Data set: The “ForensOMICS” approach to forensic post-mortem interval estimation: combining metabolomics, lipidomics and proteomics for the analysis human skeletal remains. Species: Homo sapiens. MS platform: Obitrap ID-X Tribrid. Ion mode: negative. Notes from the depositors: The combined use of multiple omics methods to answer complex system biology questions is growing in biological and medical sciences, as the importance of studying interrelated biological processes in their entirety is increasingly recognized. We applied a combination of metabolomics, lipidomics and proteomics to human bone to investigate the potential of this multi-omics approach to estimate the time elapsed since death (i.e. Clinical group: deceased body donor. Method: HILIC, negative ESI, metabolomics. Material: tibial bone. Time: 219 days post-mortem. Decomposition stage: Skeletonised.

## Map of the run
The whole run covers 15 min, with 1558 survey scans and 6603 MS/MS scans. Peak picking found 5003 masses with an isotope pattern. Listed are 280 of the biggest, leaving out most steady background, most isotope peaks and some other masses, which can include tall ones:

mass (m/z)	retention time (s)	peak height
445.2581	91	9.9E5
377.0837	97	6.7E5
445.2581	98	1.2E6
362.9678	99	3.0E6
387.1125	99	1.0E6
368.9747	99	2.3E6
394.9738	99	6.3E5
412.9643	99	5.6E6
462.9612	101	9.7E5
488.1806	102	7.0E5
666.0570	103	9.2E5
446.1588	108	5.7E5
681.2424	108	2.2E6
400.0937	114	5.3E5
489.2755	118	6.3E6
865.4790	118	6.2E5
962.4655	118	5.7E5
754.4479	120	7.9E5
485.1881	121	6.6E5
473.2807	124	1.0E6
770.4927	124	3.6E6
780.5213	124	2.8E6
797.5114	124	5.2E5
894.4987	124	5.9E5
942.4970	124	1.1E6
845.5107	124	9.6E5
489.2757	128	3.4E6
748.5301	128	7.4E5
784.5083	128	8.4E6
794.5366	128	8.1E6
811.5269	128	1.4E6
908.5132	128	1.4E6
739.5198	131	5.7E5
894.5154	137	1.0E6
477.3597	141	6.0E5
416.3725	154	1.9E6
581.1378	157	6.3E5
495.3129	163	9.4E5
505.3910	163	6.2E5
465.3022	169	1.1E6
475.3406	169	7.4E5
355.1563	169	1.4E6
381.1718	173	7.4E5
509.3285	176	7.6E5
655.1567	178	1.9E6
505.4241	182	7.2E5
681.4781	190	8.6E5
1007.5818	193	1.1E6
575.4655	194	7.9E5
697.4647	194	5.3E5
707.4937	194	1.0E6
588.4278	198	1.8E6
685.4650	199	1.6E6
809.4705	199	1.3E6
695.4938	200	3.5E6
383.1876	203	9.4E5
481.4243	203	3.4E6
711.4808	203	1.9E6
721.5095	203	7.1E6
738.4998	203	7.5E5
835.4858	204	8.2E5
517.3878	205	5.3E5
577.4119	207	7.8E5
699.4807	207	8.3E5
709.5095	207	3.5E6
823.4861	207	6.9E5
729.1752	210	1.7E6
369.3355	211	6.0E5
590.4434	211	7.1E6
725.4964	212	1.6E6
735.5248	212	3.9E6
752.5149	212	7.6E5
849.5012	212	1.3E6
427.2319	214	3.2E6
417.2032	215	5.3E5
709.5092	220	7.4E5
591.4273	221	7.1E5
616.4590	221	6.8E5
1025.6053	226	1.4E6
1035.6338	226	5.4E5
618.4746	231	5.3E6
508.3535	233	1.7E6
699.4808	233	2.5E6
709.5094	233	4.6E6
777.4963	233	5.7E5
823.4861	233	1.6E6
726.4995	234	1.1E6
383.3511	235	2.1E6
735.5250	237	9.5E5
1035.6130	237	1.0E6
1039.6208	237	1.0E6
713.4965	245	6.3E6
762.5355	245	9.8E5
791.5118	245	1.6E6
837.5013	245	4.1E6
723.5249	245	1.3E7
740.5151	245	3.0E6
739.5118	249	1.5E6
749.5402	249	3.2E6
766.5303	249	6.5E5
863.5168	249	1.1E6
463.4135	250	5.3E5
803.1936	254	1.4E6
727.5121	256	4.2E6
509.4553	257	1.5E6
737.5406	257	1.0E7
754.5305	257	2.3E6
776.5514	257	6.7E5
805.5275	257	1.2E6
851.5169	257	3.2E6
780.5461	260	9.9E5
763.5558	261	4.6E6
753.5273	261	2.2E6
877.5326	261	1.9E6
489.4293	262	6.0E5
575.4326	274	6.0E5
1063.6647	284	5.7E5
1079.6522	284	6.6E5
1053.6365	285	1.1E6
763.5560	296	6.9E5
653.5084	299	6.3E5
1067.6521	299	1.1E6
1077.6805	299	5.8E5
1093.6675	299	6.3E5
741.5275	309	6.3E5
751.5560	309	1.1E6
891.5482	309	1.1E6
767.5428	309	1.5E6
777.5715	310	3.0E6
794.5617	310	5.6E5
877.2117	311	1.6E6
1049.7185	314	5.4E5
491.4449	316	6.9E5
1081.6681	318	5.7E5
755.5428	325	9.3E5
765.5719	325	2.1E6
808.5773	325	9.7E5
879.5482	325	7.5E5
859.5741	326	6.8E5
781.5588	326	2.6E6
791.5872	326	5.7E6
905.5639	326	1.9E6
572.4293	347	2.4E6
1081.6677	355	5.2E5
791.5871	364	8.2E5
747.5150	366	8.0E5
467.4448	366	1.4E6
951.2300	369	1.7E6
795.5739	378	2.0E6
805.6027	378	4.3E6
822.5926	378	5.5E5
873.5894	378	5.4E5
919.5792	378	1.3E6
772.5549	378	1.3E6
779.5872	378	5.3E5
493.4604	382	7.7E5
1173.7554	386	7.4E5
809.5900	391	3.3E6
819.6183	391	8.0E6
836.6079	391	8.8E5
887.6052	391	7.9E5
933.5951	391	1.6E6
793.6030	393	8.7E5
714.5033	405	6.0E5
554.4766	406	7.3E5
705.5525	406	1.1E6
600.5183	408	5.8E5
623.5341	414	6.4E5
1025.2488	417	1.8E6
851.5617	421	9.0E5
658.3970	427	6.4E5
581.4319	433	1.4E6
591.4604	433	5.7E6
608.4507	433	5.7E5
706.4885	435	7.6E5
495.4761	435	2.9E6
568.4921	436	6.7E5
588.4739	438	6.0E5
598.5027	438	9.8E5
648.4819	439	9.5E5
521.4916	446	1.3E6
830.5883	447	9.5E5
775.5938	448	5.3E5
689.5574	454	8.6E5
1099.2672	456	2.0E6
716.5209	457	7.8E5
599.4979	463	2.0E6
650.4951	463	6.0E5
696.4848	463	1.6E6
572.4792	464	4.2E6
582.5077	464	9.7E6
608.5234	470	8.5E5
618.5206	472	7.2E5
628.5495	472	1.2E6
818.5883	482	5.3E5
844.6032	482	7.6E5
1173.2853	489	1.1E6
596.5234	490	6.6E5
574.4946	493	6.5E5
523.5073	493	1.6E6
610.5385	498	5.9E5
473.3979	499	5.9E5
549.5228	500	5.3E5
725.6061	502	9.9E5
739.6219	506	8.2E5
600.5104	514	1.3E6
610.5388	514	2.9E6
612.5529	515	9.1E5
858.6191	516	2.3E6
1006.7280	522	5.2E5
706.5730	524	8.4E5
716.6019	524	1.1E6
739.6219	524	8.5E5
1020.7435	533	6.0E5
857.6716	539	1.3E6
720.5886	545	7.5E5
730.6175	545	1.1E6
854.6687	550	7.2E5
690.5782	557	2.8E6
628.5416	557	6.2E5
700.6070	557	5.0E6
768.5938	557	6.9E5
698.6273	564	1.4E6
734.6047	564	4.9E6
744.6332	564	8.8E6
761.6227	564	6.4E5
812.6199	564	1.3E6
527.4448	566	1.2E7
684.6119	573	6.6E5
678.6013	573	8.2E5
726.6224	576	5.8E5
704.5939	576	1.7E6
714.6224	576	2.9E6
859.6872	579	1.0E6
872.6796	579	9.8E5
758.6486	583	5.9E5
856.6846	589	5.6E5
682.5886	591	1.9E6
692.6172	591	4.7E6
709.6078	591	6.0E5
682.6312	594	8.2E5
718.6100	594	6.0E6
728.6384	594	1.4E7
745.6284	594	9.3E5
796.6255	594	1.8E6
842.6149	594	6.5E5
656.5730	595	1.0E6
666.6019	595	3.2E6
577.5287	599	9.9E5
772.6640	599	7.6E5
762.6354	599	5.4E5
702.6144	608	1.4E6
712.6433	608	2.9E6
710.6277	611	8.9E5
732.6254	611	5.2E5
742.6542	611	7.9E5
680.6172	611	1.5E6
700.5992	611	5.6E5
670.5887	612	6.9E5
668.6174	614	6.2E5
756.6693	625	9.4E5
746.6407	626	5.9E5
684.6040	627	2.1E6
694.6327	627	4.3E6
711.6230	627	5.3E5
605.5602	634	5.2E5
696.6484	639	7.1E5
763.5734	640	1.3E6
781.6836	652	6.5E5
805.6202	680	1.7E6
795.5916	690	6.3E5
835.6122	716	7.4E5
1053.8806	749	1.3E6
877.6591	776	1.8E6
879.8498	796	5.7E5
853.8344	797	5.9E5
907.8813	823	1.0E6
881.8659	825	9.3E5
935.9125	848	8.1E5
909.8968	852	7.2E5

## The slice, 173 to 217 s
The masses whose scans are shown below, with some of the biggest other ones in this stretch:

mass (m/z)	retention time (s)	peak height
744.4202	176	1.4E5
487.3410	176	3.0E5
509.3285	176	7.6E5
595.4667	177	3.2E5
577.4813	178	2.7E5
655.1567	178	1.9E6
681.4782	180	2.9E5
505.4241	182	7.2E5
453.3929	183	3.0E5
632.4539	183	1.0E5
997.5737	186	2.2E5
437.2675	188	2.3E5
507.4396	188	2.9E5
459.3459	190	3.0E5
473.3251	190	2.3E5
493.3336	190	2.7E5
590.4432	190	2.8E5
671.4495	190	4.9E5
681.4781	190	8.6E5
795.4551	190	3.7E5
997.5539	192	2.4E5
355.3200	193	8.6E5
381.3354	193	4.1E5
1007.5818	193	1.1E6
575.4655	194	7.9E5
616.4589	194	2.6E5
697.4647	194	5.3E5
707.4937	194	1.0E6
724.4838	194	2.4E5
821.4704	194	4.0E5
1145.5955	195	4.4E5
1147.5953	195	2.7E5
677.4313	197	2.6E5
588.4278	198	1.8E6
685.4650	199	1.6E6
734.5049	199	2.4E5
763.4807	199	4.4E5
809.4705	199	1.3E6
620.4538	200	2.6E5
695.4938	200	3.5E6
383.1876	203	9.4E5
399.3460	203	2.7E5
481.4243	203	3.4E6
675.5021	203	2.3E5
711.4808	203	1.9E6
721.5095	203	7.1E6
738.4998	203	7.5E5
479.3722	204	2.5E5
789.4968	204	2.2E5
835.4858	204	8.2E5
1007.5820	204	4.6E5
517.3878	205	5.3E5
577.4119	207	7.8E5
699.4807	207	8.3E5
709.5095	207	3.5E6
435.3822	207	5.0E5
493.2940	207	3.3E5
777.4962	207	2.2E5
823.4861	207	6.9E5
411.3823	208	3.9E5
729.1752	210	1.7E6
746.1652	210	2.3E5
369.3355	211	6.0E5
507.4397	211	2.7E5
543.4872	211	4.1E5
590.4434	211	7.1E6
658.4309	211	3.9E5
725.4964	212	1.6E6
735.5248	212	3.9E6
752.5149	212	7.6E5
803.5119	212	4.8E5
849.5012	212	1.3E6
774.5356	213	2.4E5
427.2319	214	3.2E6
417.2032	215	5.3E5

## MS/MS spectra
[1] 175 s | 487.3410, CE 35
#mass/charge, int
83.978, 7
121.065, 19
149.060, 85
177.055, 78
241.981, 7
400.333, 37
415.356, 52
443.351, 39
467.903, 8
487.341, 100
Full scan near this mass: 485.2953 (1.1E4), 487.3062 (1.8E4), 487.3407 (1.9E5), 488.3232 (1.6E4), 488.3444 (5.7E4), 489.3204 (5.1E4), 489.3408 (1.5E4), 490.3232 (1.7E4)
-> Composition C30H47O5-; not identified further. Confidence 1.00. Class: Prenol lipids.
Peak assignments: 121.065 C8H9O- | 149.060 C9H9O2- | 177.055 C10H9O3- | 415.356 C28H47O2- loss of C2O3 | 443.351 C29H47O3- loss of CO2 | 487.341 C30H47O5- precursor

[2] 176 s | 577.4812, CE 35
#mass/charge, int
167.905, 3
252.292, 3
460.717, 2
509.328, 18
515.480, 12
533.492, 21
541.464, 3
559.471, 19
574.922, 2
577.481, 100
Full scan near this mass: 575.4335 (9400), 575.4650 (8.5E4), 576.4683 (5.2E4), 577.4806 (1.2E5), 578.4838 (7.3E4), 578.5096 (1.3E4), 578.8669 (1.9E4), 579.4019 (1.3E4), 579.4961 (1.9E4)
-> C36H65O5-; most likely C36H66O5 as [M-H]-. No structure assigned. Confidence 0.92.
Peak assignments: 515.480 C35H63O2- loss of CH2O3 | 533.492 C35H65O3- loss of CO2 | 541.464 C36H61O3- loss of 2 H2O | 559.471 C36H63O4- loss of H2O | 577.481 C36H65O5- precursor

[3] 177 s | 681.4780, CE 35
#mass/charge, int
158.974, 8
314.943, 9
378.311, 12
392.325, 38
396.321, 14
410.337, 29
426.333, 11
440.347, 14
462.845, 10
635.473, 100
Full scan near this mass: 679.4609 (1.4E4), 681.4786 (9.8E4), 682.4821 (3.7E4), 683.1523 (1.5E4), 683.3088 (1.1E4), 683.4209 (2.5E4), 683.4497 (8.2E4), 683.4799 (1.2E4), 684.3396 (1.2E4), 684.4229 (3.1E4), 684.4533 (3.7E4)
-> Composition C36H65N4O8-; not identified further. Confidence 0.98.
Peak assignments: 378.311 C22H40N3O2- | 392.325 C23H42N3O2- | 396.321 C22H42N3O3- | 635.473 C35H63N4O6- loss of CH2O2

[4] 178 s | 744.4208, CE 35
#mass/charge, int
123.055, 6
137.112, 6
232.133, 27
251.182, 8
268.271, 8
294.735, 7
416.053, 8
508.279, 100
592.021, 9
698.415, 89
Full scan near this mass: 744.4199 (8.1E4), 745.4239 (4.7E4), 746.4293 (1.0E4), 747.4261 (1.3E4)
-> Best ion formula, uncertain: C43H58N3O8-. Confidence 0.44.
Peak assignments: 123.055 C6H7N2O- | 232.133 C14H18NO2- | 698.415 C42H56N3O6- loss of CH2O2

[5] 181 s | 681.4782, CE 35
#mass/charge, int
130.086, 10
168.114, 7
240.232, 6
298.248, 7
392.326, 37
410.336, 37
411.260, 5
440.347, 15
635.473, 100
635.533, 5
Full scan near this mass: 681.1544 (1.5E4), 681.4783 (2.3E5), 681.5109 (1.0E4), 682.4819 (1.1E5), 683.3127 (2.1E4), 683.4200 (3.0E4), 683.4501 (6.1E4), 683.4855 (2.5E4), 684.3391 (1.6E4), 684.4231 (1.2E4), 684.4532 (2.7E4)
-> Composition C36H65N4O8-; not identified further. Confidence 0.98.
Peak assignments: 130.086 C6H12NO2- | 168.114 C8H14N3O- | 240.232 C15H30NO- | 298.248 C16H32N3O2- | 392.326 C23H42N3O2- | 410.336 C23H44N3O3- | 411.260 C20H35N4O5- | 440.347 C24H46N3O4- | 635.473 C35H63N4O6- loss of CH2O2

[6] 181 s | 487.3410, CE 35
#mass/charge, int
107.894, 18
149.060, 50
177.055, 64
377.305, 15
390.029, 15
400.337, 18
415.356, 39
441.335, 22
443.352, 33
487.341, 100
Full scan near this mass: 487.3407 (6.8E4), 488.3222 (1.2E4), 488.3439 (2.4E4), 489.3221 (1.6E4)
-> Composition C30H47O5-; not identified further. Confidence 1.00.
Peak assignments: 149.060 C9H9O2- | 177.055 C10H9O3- | 377.305 C24H41O3- | 415.356 C28H47O2- loss of C2O3 | 441.335 C29H45O3- loss of CH2O2 | 443.352 C29H47O3- loss of CO2 | 487.341 C30H47O5- precursor

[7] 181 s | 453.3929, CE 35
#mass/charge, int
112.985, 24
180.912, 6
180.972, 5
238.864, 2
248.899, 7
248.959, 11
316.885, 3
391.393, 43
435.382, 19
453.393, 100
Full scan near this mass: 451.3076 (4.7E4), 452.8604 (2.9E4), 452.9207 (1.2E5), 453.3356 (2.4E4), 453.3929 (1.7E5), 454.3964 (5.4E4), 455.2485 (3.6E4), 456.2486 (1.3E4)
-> C28H53O4-; most likely C28H54O4 as [M-H]-. No structure assigned. Confidence 0.98. Class: Fatty Acyls.
Peak assignments: 391.393 C27H51O- loss of CH2O3 | 435.382 C28H51O3- loss of H2O | 453.393 C28H53O4- precursor

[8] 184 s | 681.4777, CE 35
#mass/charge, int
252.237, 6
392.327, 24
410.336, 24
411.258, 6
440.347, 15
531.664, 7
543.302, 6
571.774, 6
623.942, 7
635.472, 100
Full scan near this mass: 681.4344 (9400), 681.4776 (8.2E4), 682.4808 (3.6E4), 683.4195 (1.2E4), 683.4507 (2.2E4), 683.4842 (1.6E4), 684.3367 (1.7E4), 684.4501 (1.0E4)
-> Composition C36H65N4O8-; not identified further. Confidence 0.98.
Peak assignments: 392.327 C23H42N3O2- | 410.336 C23H44N3O3- | 411.258 C20H35N4O5- | 440.347 C24H46N3O4- | 635.472 C35H63N4O6- loss of CH2O2

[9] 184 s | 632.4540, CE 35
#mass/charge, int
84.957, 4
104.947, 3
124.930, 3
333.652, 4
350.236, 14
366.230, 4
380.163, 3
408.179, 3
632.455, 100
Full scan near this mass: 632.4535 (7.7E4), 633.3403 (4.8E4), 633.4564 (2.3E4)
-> Candidate ion formulas, none certain: C37H62NO7-, score 0.16. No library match.

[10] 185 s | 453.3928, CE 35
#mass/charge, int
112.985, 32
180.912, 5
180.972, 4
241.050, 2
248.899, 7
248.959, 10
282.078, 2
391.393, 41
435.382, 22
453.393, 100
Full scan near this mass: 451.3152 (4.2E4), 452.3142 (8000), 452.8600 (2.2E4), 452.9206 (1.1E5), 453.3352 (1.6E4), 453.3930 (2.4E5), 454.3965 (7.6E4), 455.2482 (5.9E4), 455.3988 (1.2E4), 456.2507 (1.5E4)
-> C28H53O4-; most likely C28H54O4 as [M-H]-. No structure assigned. Confidence 0.97. Class: Fatty Acyls.
Peak assignments: 391.393 C27H51O- loss of CH2O3 | 435.382 C28H51O3- loss of H2O | 453.393 C28H53O4- precursor

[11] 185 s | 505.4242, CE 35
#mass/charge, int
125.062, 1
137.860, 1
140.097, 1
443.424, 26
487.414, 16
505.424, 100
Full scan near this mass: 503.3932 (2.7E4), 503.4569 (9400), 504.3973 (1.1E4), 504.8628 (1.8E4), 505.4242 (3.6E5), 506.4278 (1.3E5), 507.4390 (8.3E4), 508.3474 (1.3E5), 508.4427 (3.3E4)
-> Composition C32H57O4-; not identified further. Confidence 0.93.
Peak assignments: 443.424 C31H55O- loss of CH2O3 | 487.414 C32H55O3- loss of H2O | 505.424 C32H57O4- precursor

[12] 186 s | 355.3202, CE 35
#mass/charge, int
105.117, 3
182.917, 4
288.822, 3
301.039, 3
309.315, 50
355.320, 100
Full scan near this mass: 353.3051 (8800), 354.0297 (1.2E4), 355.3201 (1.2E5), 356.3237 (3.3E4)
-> Composition C22H43O3-; not identified further. Confidence 0.98. Class: Fatty Acyls.
Peak assignments: 309.315 C21H41O- loss of CH2O2 | 355.320 C22H43O3- precursor

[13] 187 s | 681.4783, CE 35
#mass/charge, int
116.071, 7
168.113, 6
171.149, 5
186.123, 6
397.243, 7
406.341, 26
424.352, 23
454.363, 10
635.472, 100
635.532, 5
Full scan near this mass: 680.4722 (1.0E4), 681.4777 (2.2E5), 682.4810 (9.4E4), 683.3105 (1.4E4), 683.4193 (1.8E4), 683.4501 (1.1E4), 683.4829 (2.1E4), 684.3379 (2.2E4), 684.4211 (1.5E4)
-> Composition C36H65N4O8-; not identified further. Confidence 0.96.
Peak assignments: 116.071 C5H10NO2- | 168.113 C8H14N3O- | 171.149 C9H19N2O- | 186.123 C8H16N3O2- | 397.243 C19H33N4O5- | 406.341 C24H44N3O2- | 424.352 C24H46N3O3- | 454.363 C25H48N3O4- | 635.472 C35H63N4O6- loss of CH2O2

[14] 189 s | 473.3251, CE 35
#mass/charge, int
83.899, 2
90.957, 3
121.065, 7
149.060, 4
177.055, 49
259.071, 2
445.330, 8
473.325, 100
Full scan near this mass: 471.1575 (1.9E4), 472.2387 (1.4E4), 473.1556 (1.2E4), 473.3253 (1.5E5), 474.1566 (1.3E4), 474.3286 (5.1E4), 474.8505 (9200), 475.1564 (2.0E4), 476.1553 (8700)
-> C29H45O5-; most likely C29H46O5 as [M-H]-. No structure assigned. Confidence 0.94. Class: Prenol lipids.
Peak assignments: 121.065 C8H9O- | 149.060 C9H9O2- | 177.055 C10H9O3- | 445.330 C28H45O4- loss of CO | 473.325 C29H45O5- precursor
Candidates for C29H46O5 [M-H]-, with the chance of each: Cc1c(C)c2c(c(C=O)c1O)CCC(C)(CCCC(C)CCCC(C)CCCC(C)C(=O)O)O2 (in silico) 16% | Cc1c(O)c(C=O)c(C)c2c1CCC(C)(CCCC(C)CCCC(C)CCCC(C)C(=O)O)O2 (in silico) 4% | something else 80%

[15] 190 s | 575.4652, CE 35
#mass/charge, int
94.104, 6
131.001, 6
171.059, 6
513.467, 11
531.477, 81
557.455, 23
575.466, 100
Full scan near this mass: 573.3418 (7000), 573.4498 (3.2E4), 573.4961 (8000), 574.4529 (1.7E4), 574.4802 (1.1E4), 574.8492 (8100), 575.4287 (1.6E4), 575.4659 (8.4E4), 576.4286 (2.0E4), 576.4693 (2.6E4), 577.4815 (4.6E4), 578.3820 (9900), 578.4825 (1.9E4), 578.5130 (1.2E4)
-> C36H63O5-; most likely C36H64O5 as [M-H]-. No structure assigned. Confidence 0.96.
Peak assignments: 513.467 C35H61O2- loss of CH2O3 | 531.477 C35H63O3- loss of CO2 | 557.455 C36H61O4- loss of H2O | 575.466 C36H63O5- precursor

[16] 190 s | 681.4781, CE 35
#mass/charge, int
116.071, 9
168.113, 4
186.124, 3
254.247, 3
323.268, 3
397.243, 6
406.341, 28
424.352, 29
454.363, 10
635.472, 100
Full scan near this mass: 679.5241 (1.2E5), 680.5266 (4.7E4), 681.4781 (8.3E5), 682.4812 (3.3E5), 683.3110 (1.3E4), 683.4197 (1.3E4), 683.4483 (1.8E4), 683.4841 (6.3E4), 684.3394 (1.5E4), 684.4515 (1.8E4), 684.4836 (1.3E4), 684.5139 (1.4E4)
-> Composition C36H65N4O8-; not identified further. Confidence 0.96.
Peak assignments: 116.071 C5H10NO2- | 397.243 C19H33N4O5- | 406.341 C24H44N3O2- | 424.352 C24H46N3O3- | 454.363 C25H48N3O4- | 635.472 C35H63N4O6- loss of CH2O2

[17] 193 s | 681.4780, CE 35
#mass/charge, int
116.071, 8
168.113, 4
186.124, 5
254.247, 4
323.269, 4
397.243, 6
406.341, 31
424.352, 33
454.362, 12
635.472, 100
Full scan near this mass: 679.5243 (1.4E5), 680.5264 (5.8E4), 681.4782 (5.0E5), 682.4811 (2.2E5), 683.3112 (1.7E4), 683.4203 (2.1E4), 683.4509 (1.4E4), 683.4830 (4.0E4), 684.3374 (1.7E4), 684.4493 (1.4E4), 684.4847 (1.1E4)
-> Composition C36H65N4O8-; not identified further. Confidence 0.96.
Peak assignments: 116.071 C5H10NO2- | 168.113 C8H14N3O- | 186.124 C8H16N3O2- | 397.243 C19H33N4O5- | 406.341 C24H44N3O2- | 424.352 C24H46N3O3- | 454.362 C25H48N3O4- | 635.472 C35H63N4O6- loss of CH2O2

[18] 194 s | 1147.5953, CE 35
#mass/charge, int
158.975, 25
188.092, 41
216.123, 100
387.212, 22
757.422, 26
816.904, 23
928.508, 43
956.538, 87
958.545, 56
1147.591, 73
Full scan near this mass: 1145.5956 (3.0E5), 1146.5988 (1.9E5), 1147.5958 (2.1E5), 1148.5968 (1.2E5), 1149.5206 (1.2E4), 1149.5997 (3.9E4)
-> C54H90ClN6O18-; most likely C54H90N6O18 as [M+Cl]-. No structure assigned. The selected precursor is its M+2 isotope peak. Confidence 0.76.

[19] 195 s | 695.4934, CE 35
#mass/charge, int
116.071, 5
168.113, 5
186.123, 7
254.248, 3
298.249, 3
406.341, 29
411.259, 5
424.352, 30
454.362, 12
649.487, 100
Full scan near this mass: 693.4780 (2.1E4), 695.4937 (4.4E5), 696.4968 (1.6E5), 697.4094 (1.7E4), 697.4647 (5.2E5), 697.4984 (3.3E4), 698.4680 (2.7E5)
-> Composition C37H67N4O8-; not identified further. Confidence 0.90.
Peak assignments: 116.071 C5H10NO2- | 168.113 C8H14N3O- | 186.123 C8H16N3O2- | 406.341 C24H44N3O2- | 411.259 C20H35N4O5- | 424.352 C24H46N3O3- | 454.362 C25H48N3O4- | 649.487 C36H65N4O6- loss of CH2O2

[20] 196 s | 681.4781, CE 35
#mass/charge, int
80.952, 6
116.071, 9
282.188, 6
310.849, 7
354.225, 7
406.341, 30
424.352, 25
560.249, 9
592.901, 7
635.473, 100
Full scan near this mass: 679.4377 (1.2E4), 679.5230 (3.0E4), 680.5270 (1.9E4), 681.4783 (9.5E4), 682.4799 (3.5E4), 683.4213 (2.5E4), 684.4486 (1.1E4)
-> Composition C36H65N4O8-; not identified further. Confidence 0.96.
Peak assignments: 116.071 C5H10NO2- | 406.341 C24H44N3O2- | 424.352 C24H46N3O3- | 635.473 C35H63N4O6- loss of CH2O2

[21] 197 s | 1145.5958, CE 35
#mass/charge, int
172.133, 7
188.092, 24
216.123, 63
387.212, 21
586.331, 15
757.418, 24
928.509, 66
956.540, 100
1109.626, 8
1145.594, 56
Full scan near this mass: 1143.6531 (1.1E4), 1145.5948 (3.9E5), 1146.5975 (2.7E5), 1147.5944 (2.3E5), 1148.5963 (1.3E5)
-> C54H90ClN6O18-; most likely C54H90N6O18 as [M+Cl]-. No structure assigned. Confidence 0.94.
Peak assignments: 172.133 C9H18NO2- | 1109.626 C54H89N6O18- loss of HCl | 1145.594 C54H90ClN6O18- precursor
Candidates for C54H90N6O18 [M+Cl]-, with the chance of each: valinomycin, CC1OC(=O)C(C(C)C)N=C(O)C(C(C)C)OC(=O)C(C(C)C)N=C(O)C(C)OC(=O)C(C(C)C)N=C(O)C(C(C)C)OC(=O)C(C(C)C)N=C(O)C(C)OC(=O)C(C(C)C)N=C(O)C(C(C)C)OC(=O)C(C(C)C)N=C1O 34% | CC1NC(=O)C(C(C)C)OC(=O)C(C(C)C)NC(=O)C(C(C)C)OC(=O)C(C)NC(=O)C(C(C)C)OC(=O)C(C(C)C)NC(=O)C(C(C)C)OC(=O)C(C)NC(=O)C(C(C)C)OC(=O)C(C(C)C)NC(=O)C(C(C)C)OC1=O (in silico) 9% | CC1OC(=O)C(C(C)C)NC(=O)C(C(C)C)NC(=O)C(C(C)C)OC(=O)C(C)OC(=O)C(C(C)C)NC(=O)C(C(C)C)OC(=O)C(C(C)C)NC(=O)C(C)OC(=O)C(C(C)C)NC(=O)C(C(C)C)OC(=O)C(C(C)C)NC1=O 8% | something else 49%

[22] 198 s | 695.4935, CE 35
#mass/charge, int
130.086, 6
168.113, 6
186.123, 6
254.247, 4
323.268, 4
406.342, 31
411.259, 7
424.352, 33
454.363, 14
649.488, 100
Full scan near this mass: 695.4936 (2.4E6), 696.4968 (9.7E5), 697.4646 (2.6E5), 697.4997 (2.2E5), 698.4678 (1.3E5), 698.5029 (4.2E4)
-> Composition C37H67N4O8-; not identified further. Confidence 0.90.
Peak assignments: 130.086 C6H12NO2- | 168.113 C8H14N3O- | 186.123 C8H16N3O2- | 406.342 C24H44N3O2- | 411.259 C20H35N4O5- | 424.352 C24H46N3O3- | 454.363 C25H48N3O4- | 649.488 C36H65N4O6- loss of CH2O2

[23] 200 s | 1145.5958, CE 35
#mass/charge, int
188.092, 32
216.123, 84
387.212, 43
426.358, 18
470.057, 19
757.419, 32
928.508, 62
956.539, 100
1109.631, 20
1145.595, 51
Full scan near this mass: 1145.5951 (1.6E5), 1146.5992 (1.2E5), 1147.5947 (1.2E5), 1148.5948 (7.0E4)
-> C54H90ClN6O18-; most likely C54H90N6O18 as [M+Cl]-. No structure assigned. Confidence 0.93.
Candidates for C54H90N6O18 [M+Cl]-, with the chance of each: valinomycin, CC1OC(=O)C(C(C)C)N=C(O)C(C(C)C)OC(=O)C(C(C)C)N=C(O)C(C)OC(=O)C(C(C)C)N=C(O)C(C(C)C)OC(=O)C(C(C)C)N=C(O)C(C)OC(=O)C(C(C)C)N=C(O)C(C(C)C)OC(=O)C(C(C)C)N=C1O 34% | CC1NC(=O)C(C(C)C)OC(=O)C(C(C)C)NC(=O)C(C(C)C)OC(=O)C(C)NC(=O)C(C(C)C)OC(=O)C(C(C)C)NC(=O)C(C(C)C)OC(=O)C(C)NC(=O)C(C(C)C)OC(=O)C(C(C)C)NC(=O)C(C(C)C)OC1=O (in silico) 9% | CC1OC(=O)C(C(C)C)NC(=O)C(C(C)C)NC(=O)C(C(C)C)OC(=O)C(C)OC(=O)C(C(C)C)NC(=O)C(C(C)C)OC(=O)C(C(C)C)NC(=O)C(C)OC(=O)C(C(C)C)NC(=O)C(C(C)C)OC(=O)C(C(C)C)NC1=O 8% | something else 49%

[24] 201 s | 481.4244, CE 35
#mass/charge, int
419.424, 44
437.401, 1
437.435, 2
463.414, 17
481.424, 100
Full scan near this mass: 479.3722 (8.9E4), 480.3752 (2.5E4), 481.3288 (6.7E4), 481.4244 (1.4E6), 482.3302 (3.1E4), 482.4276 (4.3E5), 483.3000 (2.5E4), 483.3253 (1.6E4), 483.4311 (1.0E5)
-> C30H57O4-; most likely C30H58O4 as [M-H]-. No structure assigned. Confidence 0.98. Class: Fatty Acyls.
Peak assignments: 419.424 C29H55O- loss of CH2O3 | 437.435 C29H57O2- loss of CO2 | 463.414 C30H55O3- loss of H2O | 481.424 C30H57O4- precursor

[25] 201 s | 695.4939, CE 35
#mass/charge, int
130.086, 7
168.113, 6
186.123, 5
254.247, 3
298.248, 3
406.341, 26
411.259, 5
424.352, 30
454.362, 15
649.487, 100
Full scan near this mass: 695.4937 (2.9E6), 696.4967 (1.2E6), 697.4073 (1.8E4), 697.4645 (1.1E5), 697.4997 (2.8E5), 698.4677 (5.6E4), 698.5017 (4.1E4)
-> Composition C37H67N4O8-; not identified further. Confidence 0.90.
Peak assignments: 130.086 C6H12NO2- | 168.113 C8H14N3O- | 186.123 C8H16N3O2- | 406.341 C24H44N3O2- | 411.259 C20H35N4O5- | 424.352 C24H46N3O3- | 454.362 C25H48N3O4- | 649.487 C36H65N4O6- loss of CH2O2

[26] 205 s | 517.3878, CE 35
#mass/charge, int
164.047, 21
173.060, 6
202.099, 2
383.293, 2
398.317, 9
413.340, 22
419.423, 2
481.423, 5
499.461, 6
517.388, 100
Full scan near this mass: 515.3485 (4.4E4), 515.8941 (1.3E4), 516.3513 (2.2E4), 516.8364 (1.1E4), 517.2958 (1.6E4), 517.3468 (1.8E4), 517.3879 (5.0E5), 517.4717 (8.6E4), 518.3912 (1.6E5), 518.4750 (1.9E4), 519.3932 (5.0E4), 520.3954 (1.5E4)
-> Candidate ion formulas, none certain: C32H53O5-, score 0.67. Top candidate: [M-H]- of C32H54O5. If C32H53O5-: peaks explained: 413.340 C28H45O2-, 383.293 C26H39O2-, 173.060 C11H9O2-. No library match.

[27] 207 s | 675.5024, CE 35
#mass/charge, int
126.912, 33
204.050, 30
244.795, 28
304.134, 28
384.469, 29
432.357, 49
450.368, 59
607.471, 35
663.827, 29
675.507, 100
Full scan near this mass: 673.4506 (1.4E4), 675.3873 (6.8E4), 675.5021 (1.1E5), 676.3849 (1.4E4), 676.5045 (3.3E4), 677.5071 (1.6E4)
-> Best ion formula, uncertain: C38H67N4O6-. This ion alone may not settle the call. Confidence 0.75.
Peak assignments: 204.050 C7H10NO6- | 304.134 C20H18NO2- | 432.357 C26H46N3O2- | 607.471 C35H63N2O6- loss of C3H4N2 | 675.507 C38H67N4O6- precursor

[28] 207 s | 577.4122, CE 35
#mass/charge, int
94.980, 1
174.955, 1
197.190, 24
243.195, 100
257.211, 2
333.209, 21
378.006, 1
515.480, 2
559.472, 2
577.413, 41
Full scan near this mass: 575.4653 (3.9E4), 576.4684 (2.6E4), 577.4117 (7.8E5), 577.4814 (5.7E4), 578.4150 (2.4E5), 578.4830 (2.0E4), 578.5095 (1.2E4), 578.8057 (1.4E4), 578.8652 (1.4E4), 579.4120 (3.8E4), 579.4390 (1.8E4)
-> Best ion formula, uncertain: C31H61O7S-. This ion alone may not settle the call. Confidence 0.54.
Peak assignments: 197.190 C13H25O- | 243.195 C14H27O3- | 333.209 C17H33O4S- | 577.413 C31H61O7S- precursor

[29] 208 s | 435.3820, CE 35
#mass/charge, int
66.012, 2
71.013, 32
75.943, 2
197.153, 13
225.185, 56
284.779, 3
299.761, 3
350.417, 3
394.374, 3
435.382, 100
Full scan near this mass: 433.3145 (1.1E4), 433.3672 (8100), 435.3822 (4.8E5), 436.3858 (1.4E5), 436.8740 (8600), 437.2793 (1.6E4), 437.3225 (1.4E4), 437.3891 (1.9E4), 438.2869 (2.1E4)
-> Best ion formula, uncertain: C28H51O3-. Possibly formed in the source. Confidence 0.62.
Peak assignments: 71.013 C3H3O2- | 197.153 C12H21O2- | 225.185 C14H25O2- | 435.382 C28H51O3- precursor

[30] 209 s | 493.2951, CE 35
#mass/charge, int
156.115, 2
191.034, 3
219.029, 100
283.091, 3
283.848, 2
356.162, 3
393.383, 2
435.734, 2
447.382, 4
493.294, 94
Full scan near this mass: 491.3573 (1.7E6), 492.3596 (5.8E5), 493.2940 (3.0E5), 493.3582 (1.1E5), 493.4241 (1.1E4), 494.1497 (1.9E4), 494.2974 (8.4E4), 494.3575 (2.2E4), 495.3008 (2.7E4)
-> Candidate ion formulas, none certain: C31H41O5-, score 0.65. Top candidate: [M-H]- of C31H42O5. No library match.

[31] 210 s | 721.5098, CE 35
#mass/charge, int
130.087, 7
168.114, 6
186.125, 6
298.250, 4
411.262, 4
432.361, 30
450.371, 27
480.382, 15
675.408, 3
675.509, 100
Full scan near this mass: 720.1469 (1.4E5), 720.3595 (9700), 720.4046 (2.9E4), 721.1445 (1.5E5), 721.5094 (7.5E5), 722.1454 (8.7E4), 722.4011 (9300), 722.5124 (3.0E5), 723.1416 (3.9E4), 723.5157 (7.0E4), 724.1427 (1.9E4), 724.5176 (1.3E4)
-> Elutes with scan 27, and the two masses fit one molecule, C38H68N4O6, as [M-H]- there and [M+HCOO]- here. So this ion is probably C39H69N4O8-.
Peak assignments: 130.087 C6H12NO2- | 168.114 C8H14N3O- | 186.125 C8H16N3O2- | 411.262 C20H35N4O5- | 432.361 C26H46N3O2- | 675.509 C38H67N4O6- loss of CH2O2

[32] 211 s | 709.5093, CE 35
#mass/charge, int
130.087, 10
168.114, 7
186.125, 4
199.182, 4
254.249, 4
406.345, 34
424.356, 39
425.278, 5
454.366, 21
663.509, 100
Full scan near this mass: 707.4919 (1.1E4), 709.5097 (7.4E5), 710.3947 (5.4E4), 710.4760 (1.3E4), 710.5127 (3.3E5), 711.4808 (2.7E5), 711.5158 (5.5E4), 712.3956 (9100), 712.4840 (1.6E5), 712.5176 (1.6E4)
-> Best ion formula, uncertain: C38H69N4O8-. Confidence 0.55.
Peak assignments: 130.087 C6H12NO2- | 168.114 C8H14N3O- | 186.125 C8H16N3O2- | 406.345 C24H44N3O2- | 425.278 C21H37N4O5- | 663.509 C37H67N4O6- loss of CH2O2

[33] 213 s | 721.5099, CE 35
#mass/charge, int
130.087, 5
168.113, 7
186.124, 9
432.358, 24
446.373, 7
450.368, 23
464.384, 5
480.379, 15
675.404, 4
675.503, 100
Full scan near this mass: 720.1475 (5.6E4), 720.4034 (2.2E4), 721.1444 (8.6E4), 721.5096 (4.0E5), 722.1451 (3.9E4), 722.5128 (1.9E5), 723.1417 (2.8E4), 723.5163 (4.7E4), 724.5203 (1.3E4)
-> Appears at about the same time as scan 27, and the two masses fit one molecule, C38H68N4O6, as [M-H]- there and [M+HCOO]- here. That would make the ion C39H69N4O8-.
Peak assignments: 130.087 C6H12NO2- | 168.113 C8H14N3O- | 186.124 C8H16N3O2- | 432.358 C26H46N3O2- | 446.373 C27H48N3O2- | 450.368 C26H48N3O3- | 675.503 C38H67N4O6- loss of CH2O2

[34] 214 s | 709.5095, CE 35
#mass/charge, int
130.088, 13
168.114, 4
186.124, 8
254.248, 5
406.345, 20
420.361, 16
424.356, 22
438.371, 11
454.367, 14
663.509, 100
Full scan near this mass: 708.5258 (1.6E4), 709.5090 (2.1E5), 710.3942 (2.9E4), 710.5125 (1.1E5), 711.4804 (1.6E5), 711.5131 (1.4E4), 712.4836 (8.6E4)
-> Best ion formula, uncertain: C38H69N4O8-. Confidence 0.55.
Peak assignments: 130.088 C6H12NO2- | 168.114 C8H14N3O- | 186.124 C8H16N3O2- | 254.248 C16H32NO- | 406.345 C24H44N3O2- | 420.361 C25H46N3O2- | 663.509 C37H67N4O6- loss of CH2O2

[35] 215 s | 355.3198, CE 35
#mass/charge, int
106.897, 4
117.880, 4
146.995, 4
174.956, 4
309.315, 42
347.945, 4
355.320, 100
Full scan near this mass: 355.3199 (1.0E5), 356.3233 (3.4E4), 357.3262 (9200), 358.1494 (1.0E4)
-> Best ion formula, uncertain: C22H43O3-. Confidence 0.67.
Peak assignments: 309.315 C21H41O- loss of CH2O2 | 355.320 C22H43O3- precursor

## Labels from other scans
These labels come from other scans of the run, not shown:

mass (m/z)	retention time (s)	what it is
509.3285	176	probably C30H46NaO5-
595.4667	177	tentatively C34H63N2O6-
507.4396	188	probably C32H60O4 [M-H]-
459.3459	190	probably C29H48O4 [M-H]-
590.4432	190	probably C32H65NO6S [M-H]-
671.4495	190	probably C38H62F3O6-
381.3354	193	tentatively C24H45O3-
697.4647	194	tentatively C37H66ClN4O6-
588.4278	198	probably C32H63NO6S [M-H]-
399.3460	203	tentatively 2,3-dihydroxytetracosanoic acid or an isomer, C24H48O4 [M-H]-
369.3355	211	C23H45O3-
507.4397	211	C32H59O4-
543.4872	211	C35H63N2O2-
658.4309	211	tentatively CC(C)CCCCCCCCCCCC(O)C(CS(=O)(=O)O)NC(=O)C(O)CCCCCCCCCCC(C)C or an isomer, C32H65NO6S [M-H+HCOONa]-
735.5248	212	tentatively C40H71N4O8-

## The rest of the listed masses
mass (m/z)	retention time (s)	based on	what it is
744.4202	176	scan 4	tentatively C43H58N3O8-
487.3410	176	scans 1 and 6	C30H47O5-
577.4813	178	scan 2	probably C36H66O5 [M-H]-
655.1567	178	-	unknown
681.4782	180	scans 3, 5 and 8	C36H65N4O8-
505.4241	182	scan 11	C32H57O4-
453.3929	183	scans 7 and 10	probably C28H54O4 [M-H]-
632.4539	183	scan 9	unknown
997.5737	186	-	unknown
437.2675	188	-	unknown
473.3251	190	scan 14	probably C29H46O5 [M-H]-
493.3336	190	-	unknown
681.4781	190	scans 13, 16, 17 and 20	C36H65N4O8-
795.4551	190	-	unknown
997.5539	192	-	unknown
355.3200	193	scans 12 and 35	C22H43O3-
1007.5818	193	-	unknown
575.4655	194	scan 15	probably C36H64O5 [M-H]-
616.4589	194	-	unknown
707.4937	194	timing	probably [M+HCOO]- of the molecule that gives 697.4647 (tentatively C37H66N4O6)
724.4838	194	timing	probably [M+NO3]- of the molecule that gives 697.4647 (tentatively C37H66N4O6)
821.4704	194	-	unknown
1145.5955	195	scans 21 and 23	probably C54H90N6O18 [M+Cl]-
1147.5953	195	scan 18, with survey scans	probably an isotope peak of 1145.5955
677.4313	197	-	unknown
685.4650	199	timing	probably [M+Cl]- of the molecule that gives 695.4938 (C36H66N4O6)
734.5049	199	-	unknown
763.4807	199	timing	probably [M+HCOO+HCOONa]- of the molecule that gives 695.4938 (C36H66N4O6)
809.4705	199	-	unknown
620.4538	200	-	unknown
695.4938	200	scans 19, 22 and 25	C37H67N4O8-, which with 685.4650 and 763.4807 fits [M+HCOO]- of C36H66N4O6
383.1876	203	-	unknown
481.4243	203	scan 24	probably C30H58O4 [M-H]-
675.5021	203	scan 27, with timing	probably [M-H]- of the molecule that gives 721.5095 (tentatively C38H68N4O6)
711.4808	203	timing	probably [M+Cl]- of the molecule that gives 721.5095 (tentatively C38H68N4O6)
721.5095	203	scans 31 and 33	tentatively C39H69N4O8-, which with 675.5021, 711.4808 and 738.4998 fits [M+HCOO]- of C38H68N4O6
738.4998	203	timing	probably [M+NO3]- of the molecule that gives 721.5095 (tentatively C38H68N4O6)
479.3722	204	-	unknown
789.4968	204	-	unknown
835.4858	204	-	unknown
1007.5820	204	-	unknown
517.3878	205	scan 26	unknown
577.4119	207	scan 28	tentatively C31H61O7S-
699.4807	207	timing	probably [M+Cl]- of the molecule that gives 709.5095 (tentatively C37H68N4O6)
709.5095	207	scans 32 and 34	tentatively C38H69N4O8-, which with 699.4807 and 777.4962 fits [M+HCOO]- of C37H68N4O6
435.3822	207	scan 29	tentatively C28H51O3-
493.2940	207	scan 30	unknown
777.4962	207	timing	probably [M+HCOO+HCOONa]- of the molecule that gives 709.5095 (tentatively C37H68N4O6)
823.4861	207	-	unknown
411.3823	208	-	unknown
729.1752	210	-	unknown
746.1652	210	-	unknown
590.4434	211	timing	probably [M-H]- of the molecule that gives 658.4309 (C32H65NO6S)
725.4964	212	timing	probably [M+Cl]- of the molecule that gives 735.5248 (tentatively C39H70N4O6)
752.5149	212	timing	probably [M+NO3]- of the molecule that gives 735.5248 (tentatively C39H70N4O6)
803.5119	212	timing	probably [M+HCOO+HCOONa]- of the molecule that gives 735.5248 (tentatively C39H70N4O6)
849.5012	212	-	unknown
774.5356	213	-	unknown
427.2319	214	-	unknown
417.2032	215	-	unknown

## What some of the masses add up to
- At 194 s, 3 masses probably come from one molecule, C37H66N4O6: 697.4647 [M+Cl]-, 707.4937 [M+HCOO]- and 724.4838 [M+NO3]-.
- At 200 s, 3 masses probably come from one molecule, C36H66N4O6: 695.4938 [M+HCOO]-, 685.4650 [M+Cl]- and 763.4807 [M+HCOO+HCOONa]-.
- At 203 s, 4 masses probably come from one molecule, C38H68N4O6: 721.5095 [M+HCOO]-, 675.5021 [M-H]-, 711.4808 [M+Cl]- and 738.4998 [M+NO3]-.
- At 207 s, 3 masses probably come from one molecule, C37H68N4O6: 709.5095 [M+HCOO]-, 699.4807 [M+Cl]- and 777.4962 [M+HCOO+HCOONa]-.
- At 211 s, 2 masses probably come from one molecule, tentatively CC(C)CCCCCCCCCCCC(O)C(CS(=O)(=O)O)NC(=O)C(O)CCCCCCCCCCC(C)C or an isomer (C32H65NO6S): 658.4309 [M-H+HCOONa]- and 590.4434 [M-H]-.
- At 212 s, 4 masses probably come from one molecule, C39H70N4O6: 735.5248 [M+HCOO]-, 725.4964 [M+Cl]-, 752.5149 [M+NO3]- and 803.5119 [M+HCOO+HCOONa]-.